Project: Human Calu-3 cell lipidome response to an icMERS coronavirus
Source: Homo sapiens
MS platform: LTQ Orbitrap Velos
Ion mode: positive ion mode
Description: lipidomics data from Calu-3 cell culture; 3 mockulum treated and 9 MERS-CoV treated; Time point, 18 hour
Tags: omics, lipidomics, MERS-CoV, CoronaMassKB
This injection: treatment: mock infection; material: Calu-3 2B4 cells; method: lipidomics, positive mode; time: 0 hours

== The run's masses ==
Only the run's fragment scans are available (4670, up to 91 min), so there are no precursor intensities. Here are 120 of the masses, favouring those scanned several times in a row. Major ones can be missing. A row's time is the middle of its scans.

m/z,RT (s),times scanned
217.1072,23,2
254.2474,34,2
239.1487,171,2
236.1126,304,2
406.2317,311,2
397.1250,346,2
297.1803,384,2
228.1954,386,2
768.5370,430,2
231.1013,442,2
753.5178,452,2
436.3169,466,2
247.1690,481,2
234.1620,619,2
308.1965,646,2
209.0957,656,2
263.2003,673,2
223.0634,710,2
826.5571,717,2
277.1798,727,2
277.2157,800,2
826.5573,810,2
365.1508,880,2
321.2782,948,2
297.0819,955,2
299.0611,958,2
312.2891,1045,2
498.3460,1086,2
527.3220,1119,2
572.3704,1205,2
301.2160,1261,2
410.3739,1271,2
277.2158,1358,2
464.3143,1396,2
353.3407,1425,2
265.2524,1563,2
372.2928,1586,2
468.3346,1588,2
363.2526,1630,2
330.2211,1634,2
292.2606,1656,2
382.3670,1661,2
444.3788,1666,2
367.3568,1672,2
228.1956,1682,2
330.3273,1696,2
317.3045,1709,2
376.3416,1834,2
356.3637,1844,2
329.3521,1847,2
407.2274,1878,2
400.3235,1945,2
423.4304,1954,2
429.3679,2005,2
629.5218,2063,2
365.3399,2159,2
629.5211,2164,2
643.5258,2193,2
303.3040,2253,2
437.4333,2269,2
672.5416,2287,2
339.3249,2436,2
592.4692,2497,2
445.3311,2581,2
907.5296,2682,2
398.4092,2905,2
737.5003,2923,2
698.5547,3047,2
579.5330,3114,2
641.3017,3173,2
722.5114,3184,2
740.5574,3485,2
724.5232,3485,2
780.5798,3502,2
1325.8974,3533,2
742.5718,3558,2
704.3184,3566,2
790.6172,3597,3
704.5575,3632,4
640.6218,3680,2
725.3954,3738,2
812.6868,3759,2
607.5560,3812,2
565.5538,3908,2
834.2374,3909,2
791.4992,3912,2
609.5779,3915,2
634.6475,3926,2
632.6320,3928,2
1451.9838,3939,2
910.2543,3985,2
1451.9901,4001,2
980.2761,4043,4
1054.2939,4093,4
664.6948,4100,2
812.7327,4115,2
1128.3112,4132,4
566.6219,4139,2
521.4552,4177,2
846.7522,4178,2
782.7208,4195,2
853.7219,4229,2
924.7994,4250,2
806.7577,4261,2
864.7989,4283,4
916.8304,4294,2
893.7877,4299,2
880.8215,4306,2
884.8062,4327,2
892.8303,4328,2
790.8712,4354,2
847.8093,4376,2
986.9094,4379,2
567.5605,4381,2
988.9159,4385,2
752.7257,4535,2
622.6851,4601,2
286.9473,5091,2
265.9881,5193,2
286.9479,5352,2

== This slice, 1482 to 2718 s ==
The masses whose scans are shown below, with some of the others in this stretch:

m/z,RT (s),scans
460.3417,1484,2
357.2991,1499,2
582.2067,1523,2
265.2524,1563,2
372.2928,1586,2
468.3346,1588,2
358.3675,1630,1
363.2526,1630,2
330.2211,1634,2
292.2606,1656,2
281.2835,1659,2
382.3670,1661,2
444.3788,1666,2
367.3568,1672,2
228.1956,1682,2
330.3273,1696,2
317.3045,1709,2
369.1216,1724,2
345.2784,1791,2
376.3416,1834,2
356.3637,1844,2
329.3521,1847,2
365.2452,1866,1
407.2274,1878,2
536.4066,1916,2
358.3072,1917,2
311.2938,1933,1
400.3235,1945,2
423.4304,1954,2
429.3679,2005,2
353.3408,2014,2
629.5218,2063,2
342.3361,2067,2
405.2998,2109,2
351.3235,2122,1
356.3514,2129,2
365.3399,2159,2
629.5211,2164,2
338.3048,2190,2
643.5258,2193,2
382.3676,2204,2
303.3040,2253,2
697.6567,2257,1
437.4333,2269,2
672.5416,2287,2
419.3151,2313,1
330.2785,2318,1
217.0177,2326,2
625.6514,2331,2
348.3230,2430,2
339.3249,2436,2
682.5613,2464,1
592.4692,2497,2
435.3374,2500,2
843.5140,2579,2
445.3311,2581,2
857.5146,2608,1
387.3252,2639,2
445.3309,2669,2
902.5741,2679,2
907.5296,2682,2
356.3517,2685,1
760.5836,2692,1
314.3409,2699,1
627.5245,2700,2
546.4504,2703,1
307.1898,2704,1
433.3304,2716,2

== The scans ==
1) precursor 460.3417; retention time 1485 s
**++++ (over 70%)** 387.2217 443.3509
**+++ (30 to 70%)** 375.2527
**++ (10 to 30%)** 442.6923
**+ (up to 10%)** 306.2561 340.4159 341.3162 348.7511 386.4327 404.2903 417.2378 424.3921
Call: Tentative composition C28H46NO4+. This scan alone may not settle the call. Much of the strong signal is not assigned to this ion.

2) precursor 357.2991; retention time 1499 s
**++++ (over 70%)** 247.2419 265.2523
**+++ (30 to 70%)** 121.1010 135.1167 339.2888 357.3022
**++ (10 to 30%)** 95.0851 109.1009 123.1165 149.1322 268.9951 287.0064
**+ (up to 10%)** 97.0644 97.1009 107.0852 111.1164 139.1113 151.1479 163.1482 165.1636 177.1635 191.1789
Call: Likely formula C21H40O4 ([M+H]+, ion C21H41O4+). Confidence 0.99. Likely class: Glycerolipids.
Peak assignments: 95.0851 = C7H11+; 97.0644 = C6H9O+; 97.1009 = C7H13+; 107.0852 = C8H11+; 109.1009 = C8H13+; 111.1164 = C8H15+; 121.1010 = C9H13+; 123.1165 = C9H15+; 135.1167 = C10H15+; 139.1113 = C9H15O+; 149.1322 = C11H17+; 151.1479 = C11H19+; 163.1482 = C12H19+; 165.1636 = C12H21+; 177.1635 = C13H21+; 191.1789 = C14H23+; 247.2419 = C18H31+; 265.2523 = C18H33O+ loss of C3H8O3; 339.2888 = C21H39O3+ loss of H2O; 357.3022 = C21H41O4+ (precursor)

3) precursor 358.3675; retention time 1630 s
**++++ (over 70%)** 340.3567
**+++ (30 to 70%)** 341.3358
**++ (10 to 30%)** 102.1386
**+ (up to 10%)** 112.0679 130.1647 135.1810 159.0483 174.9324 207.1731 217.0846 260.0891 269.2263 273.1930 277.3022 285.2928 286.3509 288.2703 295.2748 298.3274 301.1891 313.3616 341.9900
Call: Ion formula C22H48NO2+; adduct and structure open. Confidence 0.99.
Peak assignments: 340.3567 = C22H46NO+ loss of H2O
Possible structures for C22H44O2 [M+NH4]+ (probability): behenic-acid, CCCCCCCCCCCCCCCCCCCCCC(=O)O 0.18; something else 0.82

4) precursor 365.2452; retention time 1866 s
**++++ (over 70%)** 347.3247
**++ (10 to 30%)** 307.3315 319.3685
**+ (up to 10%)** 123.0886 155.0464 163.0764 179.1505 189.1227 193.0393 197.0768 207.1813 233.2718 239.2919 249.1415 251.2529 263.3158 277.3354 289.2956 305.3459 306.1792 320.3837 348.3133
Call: Tentative composition C23H34NaO2+. This ion alone may not settle the call. Much of the strong signal is not assigned to this ion.

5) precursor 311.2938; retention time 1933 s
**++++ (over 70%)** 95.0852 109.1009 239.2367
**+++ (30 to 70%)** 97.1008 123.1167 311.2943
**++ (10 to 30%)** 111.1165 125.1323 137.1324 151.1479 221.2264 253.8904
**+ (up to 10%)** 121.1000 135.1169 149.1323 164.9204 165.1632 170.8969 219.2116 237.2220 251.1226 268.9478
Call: Ion formula C20H39O2+; adduct and structure open. Confidence 0.91.
Peak assignments: 95.0852 = C7H11+; 97.1008 = C7H13+; 109.1009 = C8H13+; 111.1165 = C8H15+; 123.1167 = C9H15+; 125.1323 = C9H17+; 135.1169 = C10H15+; 137.1324 = C10H17+; 149.1323 = C11H17+; 151.1479 = C11H19+; 165.1632 = C12H21+; 221.2264 = C16H29+ loss of C4H10O2; 237.2220 = C16H29O+ loss of C4H10O; 239.2367 = C16H31O+ loss of C4H8O; 311.2943 = C20H39O2+ (precursor)

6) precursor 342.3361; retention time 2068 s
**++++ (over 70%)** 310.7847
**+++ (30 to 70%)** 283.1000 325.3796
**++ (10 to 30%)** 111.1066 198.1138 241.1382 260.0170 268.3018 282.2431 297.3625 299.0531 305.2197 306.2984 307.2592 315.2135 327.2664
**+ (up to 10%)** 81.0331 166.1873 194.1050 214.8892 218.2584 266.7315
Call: Ion formula C21H44NO2+; adduct and structure open. This scan alone may not settle the call. Much of the strong signal is not assigned to this ion.

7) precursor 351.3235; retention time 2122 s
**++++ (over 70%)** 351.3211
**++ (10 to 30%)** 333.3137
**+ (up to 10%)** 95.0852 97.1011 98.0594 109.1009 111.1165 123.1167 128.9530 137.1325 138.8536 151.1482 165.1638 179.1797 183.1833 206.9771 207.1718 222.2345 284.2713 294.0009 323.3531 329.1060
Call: Mass differences fit H2O to 333.3137. Small ions: 151.1482 C11H19+, 137.1325 C10H17+, 123.1167 C9H15+, 111.1165 C8H15+, 109.1009 C8H13+, 97.1011 C7H13+, 95.0852 C7H11+.

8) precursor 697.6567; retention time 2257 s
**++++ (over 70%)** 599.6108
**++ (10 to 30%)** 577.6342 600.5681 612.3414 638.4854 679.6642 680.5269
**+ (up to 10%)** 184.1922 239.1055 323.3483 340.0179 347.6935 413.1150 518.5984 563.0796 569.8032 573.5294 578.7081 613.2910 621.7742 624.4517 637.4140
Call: Ion formula C44H86N2NaO2+; adduct and structure open. This ion alone may not settle the call. Confidence 0.92.

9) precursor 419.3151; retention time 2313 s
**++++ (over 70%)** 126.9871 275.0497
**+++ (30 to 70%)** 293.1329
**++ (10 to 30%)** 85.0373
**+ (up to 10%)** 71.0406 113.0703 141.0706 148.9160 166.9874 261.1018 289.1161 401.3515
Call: Tentative composition C26H43O4+. This scan alone may not settle the call. Much of the strong signal is not assigned to this ion.

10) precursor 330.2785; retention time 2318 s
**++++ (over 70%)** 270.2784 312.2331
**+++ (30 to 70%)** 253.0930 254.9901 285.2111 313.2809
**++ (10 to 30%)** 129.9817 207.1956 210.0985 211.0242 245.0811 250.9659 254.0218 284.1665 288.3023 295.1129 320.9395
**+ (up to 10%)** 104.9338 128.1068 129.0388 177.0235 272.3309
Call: Tentative composition C22H36NO+. Much of the strong signal is not assigned to this ion.

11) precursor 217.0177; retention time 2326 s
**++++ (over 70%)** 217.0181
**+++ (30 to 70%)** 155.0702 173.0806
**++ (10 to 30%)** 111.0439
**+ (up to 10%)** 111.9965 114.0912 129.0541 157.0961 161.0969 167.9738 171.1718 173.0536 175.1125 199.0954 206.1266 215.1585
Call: Small ions: 111.0439 C6H7O2+.

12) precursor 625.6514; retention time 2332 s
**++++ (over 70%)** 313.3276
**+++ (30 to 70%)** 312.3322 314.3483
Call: Tentative composition C40H83N2O2+. The selected precursor is its M+2 isotope peak.

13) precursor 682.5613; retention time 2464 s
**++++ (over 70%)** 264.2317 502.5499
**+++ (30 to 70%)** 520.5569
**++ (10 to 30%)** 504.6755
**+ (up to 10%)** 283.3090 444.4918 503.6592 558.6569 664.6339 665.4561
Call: Likely inorganic or metal-containing ion. Confidence 0.80.

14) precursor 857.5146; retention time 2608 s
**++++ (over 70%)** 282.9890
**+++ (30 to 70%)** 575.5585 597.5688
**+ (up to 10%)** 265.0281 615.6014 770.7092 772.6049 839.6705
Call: Tentative composition C43H79NaO13P+. This scan alone may not settle the call.

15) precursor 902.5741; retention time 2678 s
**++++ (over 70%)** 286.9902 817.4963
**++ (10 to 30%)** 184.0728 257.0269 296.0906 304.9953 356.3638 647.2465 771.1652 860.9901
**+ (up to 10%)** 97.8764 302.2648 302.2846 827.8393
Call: Ion formula C47H85NO13P+; adduct and structure open. This ion alone may not settle the call.

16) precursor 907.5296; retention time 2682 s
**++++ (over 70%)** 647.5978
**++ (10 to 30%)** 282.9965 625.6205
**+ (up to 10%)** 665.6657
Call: Likely formula C47H81O13P ([M+Na]+, ion C47H81NaO13P+). Confidence 0.91. Likely class: Glycerophospholipids. This scan alone may not settle the call.
Peak assignments: 282.9965 = C9H9NaO7P+; 647.5978 = C42H79O4+

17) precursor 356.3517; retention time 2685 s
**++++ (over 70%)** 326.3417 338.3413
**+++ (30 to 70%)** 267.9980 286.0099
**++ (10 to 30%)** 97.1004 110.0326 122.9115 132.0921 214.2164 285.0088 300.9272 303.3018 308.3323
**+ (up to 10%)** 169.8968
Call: Ion formula C22H46NO2+; adduct and structure open. This scan alone may not settle the call. Confidence 0.97.
Peak assignments: 97.1004 = C7H13+; 214.2164 = C13H28NO+; 308.3323 = C21H42N+ loss of CH4O2; 326.3417 = C21H44NO+ loss of CH2O; 338.3413 = C22H44NO+ loss of H2O

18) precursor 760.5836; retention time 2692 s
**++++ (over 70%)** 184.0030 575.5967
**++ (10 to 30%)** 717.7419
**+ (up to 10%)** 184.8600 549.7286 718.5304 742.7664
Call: Ion formula C42H83NO8P+; adduct and structure open.

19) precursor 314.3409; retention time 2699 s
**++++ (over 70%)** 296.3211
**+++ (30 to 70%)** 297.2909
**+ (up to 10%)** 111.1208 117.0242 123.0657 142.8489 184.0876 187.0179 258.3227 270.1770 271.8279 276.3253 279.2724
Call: Tentative composition C20H44NO+. This scan alone may not settle the call. Much of the strong signal is not assigned to this ion.

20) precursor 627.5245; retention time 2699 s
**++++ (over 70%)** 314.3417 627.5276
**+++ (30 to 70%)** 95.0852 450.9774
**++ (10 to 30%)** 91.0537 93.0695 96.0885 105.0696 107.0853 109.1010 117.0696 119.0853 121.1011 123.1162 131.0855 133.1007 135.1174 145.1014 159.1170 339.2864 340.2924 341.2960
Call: Tentative composition C41H69O4+. The selected precursor is its M+2 isotope peak. Confidence 0.53.

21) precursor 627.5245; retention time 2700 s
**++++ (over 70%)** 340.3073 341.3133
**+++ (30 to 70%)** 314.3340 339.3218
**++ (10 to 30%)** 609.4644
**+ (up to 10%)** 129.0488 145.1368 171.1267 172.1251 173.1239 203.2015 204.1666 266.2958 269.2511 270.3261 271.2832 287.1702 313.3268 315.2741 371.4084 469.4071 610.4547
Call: Tentative composition C41H69O4+. The selected precursor is its M+2 isotope peak.

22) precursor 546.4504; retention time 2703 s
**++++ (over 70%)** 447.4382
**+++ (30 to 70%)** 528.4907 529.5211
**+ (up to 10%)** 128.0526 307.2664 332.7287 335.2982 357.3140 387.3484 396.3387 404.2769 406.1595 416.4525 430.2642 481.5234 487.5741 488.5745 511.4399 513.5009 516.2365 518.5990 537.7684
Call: Ion formula C34H60NO4+; adduct and structure open. This scan alone may not settle the call. Much of the strong signal is not assigned to this ion.

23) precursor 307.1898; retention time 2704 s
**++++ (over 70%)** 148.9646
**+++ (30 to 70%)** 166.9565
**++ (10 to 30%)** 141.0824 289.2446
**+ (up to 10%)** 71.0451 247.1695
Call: Ion formula C18H27O4+; adduct and structure open. This scan alone may not settle the call. Much of the strong signal is not assigned to this ion.

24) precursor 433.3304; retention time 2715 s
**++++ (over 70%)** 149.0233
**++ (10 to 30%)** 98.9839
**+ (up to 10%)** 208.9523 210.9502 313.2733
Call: Tentative composition C27H45O4+. Confidence 0.58.
Peak assignments: 149.0233 = C8H5O3+
Possible structures for C27H44O4 [M+H]+ (probability): 2-O-decyl 1-O-nonyl benzene-1,2-dicarboxylate, CCCCCCCCCCOC(=O)c1ccccc1C(=O)OCCCCCCCCC 0.16; something else 0.84

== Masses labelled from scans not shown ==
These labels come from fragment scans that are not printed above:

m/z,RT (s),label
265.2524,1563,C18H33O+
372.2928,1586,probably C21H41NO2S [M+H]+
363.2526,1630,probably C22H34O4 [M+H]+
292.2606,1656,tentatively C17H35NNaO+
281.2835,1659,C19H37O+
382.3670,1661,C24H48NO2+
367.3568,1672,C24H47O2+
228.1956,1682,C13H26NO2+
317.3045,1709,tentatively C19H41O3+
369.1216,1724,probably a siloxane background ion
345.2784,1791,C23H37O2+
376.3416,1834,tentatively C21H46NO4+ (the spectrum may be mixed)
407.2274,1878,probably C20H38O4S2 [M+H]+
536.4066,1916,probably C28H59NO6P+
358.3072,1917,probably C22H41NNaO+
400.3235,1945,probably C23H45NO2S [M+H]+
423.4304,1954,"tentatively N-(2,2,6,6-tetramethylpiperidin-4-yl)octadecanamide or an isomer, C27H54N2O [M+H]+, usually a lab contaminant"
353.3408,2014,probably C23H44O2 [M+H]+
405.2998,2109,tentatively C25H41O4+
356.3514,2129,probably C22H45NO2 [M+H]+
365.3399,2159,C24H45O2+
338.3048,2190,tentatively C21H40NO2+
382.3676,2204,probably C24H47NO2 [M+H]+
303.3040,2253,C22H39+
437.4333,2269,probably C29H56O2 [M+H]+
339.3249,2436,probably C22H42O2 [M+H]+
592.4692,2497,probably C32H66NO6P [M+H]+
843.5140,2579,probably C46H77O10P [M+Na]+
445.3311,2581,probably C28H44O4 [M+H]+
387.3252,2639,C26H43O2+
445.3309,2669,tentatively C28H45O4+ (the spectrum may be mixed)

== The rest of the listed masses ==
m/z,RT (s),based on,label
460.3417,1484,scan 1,tentatively C28H46NO4+ (the spectrum may be mixed)
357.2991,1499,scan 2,probably C21H40O4 [M+H]+
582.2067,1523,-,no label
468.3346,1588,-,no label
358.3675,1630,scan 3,C22H48NO2+
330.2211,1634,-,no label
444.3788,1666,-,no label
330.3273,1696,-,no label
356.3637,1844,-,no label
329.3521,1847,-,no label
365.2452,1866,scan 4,tentatively C23H34NaO2+ (the spectrum may be mixed)
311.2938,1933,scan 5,C20H39O2+
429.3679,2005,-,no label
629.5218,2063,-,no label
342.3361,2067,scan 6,probably C21H44NO2+ (the spectrum may be mixed)
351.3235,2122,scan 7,no label
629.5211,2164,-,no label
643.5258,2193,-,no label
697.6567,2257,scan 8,probably C44H86N2NaO2+
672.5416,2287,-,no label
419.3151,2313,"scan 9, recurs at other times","tentatively C26H43O4+ (the spectrum may be mixed) (perhaps background, or a peak's tail)"
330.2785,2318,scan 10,tentatively C22H36NO+ (the spectrum may be mixed)
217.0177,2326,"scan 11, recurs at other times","no label (perhaps background, or a peak's tail)"
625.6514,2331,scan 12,perhaps an isotope peak of C40H83N2O2+
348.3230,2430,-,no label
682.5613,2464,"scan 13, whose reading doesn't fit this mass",no label
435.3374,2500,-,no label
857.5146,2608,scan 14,tentatively C43H79NaO13P+
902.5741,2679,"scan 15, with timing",probably [M+NH4]+ of the molecule that gives 907.5296 (C47H81O13P)
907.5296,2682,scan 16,probably C47H81O13P [M+Na]+
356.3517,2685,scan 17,probably C22H46NO2+
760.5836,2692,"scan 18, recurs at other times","probably C42H83NO8P+ (perhaps background, or a peak's tail)"
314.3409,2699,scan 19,tentatively C20H44NO+ (the spectrum may be mixed)
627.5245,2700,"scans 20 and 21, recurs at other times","perhaps an isotope peak of C41H69O4+ (perhaps background, or a peak's tail)"
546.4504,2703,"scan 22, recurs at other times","probably C34H60NO4+ (the spectrum may be mixed) (perhaps background, or a peak's tail)"
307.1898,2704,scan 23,probably C18H27O4+ (the spectrum may be mixed)
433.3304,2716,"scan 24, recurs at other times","tentatively C27H45O4+ (perhaps background, or a peak's tail)"

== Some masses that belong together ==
- At 2682 s, 2 masses probably come from one molecule, C47H81O13P: 907.5296 [M+Na]+ and 902.5741 [M+NH4]+.